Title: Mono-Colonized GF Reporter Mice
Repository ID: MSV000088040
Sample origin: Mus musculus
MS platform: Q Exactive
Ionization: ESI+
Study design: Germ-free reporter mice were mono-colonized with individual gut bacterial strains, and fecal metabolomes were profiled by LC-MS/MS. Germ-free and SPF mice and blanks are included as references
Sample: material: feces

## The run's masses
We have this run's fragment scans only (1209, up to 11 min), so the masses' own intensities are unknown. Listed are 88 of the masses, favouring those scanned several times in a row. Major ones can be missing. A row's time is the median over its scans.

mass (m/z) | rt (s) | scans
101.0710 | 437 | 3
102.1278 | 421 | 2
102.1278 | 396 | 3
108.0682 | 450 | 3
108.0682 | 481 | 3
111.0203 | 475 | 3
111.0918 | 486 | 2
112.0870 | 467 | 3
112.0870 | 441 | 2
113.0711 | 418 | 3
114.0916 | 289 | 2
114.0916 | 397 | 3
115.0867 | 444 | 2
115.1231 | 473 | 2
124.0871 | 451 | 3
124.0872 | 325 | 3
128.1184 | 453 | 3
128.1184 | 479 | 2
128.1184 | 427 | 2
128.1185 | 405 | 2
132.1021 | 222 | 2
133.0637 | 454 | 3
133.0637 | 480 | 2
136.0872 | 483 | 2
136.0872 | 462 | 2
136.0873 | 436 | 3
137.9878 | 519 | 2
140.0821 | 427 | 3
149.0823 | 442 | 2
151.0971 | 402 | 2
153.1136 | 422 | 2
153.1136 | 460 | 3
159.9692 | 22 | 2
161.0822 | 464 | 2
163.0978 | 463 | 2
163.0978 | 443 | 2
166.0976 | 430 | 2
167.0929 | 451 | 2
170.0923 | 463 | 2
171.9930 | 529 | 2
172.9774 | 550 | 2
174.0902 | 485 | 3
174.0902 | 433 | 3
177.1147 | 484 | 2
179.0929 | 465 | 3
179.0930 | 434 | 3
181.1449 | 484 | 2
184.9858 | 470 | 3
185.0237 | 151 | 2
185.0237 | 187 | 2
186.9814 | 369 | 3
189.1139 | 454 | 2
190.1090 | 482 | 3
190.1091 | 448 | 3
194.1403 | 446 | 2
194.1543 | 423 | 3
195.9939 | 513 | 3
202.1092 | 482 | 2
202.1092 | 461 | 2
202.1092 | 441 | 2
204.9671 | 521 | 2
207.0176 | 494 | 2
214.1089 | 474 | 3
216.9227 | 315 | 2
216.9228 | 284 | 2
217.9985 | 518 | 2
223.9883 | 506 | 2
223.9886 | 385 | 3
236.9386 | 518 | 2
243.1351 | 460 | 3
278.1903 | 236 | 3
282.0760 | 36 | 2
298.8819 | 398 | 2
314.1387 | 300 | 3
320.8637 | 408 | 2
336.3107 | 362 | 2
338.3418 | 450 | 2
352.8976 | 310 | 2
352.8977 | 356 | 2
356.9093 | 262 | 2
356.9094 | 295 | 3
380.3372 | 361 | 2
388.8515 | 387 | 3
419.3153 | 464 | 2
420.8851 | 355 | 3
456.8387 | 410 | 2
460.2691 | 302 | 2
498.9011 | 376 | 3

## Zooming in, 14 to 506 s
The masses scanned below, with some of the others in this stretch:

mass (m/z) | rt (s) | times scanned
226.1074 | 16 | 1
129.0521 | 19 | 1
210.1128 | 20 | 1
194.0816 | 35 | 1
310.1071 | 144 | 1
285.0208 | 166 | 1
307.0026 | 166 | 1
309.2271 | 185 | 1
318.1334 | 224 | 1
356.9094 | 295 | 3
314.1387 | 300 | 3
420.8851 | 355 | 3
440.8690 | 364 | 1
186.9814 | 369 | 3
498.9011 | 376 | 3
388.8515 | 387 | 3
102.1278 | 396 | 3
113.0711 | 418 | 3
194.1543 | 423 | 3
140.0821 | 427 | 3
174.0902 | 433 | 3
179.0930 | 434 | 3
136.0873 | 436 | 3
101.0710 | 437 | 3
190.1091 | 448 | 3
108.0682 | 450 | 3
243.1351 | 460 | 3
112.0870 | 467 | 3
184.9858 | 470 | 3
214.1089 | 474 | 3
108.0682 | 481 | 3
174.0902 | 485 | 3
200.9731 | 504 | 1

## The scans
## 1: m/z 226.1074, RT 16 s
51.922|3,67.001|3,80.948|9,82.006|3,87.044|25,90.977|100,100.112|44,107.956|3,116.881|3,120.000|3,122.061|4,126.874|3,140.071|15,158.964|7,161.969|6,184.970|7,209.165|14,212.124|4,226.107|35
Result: The ion is C11H16NO4+. This scan alone may not settle the call.

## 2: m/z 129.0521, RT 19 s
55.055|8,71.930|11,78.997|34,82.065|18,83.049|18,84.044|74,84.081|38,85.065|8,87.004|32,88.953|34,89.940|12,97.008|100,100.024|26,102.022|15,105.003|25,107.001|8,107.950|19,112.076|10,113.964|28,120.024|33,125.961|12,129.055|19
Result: Losses from the precursor: C3H6 to 87.004. Small ions: 84.044 C4H6NO+. No formula scored well. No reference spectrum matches.

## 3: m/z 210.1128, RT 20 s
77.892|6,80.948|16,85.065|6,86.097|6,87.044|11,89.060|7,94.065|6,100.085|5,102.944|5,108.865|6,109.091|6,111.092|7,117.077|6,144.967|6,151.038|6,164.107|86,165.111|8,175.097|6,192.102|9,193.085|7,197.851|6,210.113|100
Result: C11H16NO3+; most likely C11H15NO3 as [M+H]+. No structure assigned. (p = 0.83).
Annotated peaks:
  210.113 = C11H16NO3+ precursor
  193.085 = C11H13O3+
  192.102 = C11H14NO2+
  164.107 = C10H14NO+
  151.038 = C8H7O3+
  94.065 = C6H8N+
  87.044 = C4H7O2+
  86.097 = C5H12N+
  85.065 = C5H9O+

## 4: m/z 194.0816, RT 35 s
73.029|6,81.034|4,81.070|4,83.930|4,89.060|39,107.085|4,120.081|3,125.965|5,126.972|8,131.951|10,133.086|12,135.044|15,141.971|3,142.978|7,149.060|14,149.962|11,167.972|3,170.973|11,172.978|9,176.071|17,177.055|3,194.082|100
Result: Losses from the precursor: H2O to 176.071, CH3NO to 149.060. Formula candidates: C10H12NO3+, score 0.71. The first would be C10H11NO3 as [M+H]+. Under C10H12NO3+: peaks explained: 177.055 C10H9O3+, 176.071 C10H10NO2+, 149.060 C9H9O2+, 135.044 C8H7O2+, 120.081 C8H10N+, 107.085 C8H11+, 89.060 C4H9O2+, 81.070 C6H9+, 81.034 C5H5O+, 73.029 C3H5O2+. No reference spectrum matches.

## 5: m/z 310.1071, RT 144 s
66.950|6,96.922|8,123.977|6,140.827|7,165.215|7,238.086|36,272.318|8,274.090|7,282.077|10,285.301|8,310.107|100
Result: Ion formula probably C18H16NO4+.

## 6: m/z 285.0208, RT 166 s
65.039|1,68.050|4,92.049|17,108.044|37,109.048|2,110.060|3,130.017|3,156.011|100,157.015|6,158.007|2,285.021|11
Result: [M+H]+, C10H9ClN4O2S, Nc1ccc(S(=O)(=O)Nc2ccc(Cl)nn2)cc1, Sulfachloropyridazine [level 2] Could also be Sulfaclozine (Nc1ccc(S(=O)(=O)Nc2cncc(Cl)n2)cc1). Class: Benzenoids / Benzene and substituted derivatives.
Annotated peaks:
  285.021 = C10H10ClN4O2S+ precursor
  156.011 = C6H6NO2S+
  130.017 = C4H5ClN3+
  110.060 = C6H8NO+
  108.044 = C6H6NO+
  92.049 = C6H6N+
  68.050 = C4H6N+
  65.039 = C5H5+

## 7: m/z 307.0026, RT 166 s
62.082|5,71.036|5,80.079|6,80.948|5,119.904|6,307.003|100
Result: Appears at about the same time as scan 6, and the two masses fit one molecule, C10H9ClN4O2S, as [M+H]+ there and [M+Na]+ here. That would make the ion C10H9ClN4NaO2S+.

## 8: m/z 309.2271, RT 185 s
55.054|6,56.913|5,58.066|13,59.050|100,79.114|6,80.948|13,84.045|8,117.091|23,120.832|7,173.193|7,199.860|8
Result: Tentatively PPG (5), CC(O)COC(C)COC(C)COC(C)COC(C)CO (C15H32O6, [M+H]+). (p = 0.63).
Possible structures for C15H32O6 [M+H]+ (probability):
  0.63 PPG (5), CC(O)COC(C)COC(C)COC(C)COC(C)CO
  0.05 CC(O)COCC(C)OC(C)COCC(C)OC(C)CO
  0.32 none of these
Annotated peaks:
  117.091 = C6H13O2+
  59.050 = C3H7O+
  55.054 = C4H7+

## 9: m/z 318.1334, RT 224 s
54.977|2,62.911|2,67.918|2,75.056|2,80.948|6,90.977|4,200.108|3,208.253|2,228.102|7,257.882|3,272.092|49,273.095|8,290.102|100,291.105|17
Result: C17H20NO5+; most likely C17H19NO5 as [M+H]+. No structure assigned. (p = 0.87).
Annotated peaks:
  290.102 = C15H16NO5+
  272.092 = C15H14NO4+
  228.102 = C14H14NO2+

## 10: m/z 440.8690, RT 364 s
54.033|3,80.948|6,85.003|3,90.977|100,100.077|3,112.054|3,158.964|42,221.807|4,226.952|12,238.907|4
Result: Reads as inorganic or metal-containing ion. (p = 0.80)

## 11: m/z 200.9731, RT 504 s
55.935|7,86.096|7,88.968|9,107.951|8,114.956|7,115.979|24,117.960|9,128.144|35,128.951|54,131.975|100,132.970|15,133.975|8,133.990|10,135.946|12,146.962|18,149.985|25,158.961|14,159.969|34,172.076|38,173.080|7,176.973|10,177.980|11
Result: Reads as inorganic or metal-containing ion. (p = 0.80)

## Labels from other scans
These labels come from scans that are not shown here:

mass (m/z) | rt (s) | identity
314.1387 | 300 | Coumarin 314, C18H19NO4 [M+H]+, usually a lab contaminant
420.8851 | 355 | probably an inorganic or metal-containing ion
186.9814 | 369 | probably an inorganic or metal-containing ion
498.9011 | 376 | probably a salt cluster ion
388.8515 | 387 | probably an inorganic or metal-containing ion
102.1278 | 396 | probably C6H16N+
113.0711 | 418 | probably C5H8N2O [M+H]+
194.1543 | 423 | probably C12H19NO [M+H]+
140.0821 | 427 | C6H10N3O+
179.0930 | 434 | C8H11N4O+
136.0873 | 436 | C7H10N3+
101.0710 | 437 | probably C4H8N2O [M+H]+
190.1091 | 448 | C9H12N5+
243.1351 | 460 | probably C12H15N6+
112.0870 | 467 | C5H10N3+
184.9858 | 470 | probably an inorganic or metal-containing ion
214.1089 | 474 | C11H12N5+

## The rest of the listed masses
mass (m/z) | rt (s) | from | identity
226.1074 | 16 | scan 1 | probably C11H16NO4+
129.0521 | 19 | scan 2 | unknown
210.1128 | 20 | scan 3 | probably C11H15NO3 [M+H]+
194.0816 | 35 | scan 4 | unknown
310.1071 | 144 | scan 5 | tentatively C18H16NO4+
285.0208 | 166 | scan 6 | putatively Sulfachloropyridazine or an isomer, C10H9ClN4O2S [M+H]+, often an added standard
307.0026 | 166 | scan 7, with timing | probably [M+Na]+ of the molecule that gives 285.0208 (putatively Sulfachloropyridazine or an isomer), often an added standard
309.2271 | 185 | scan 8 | tentatively PPG (5), C15H32O6 [M+H]+, usually a lab contaminant
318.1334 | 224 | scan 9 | probably C17H19NO5 [M+H]+
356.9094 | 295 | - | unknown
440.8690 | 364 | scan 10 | probably an inorganic or metal-containing ion
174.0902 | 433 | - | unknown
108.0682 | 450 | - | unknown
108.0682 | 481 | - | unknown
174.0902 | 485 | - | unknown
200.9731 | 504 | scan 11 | probably an inorganic or metal-containing ion

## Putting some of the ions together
- At 166 s, 2 masses probably come from one molecule, putatively Sulfachloropyridazine or an isomer (C10H9ClN4O2S), often an added standard: 285.0208 [M+H]+ and 307.0026 [M+Na]+.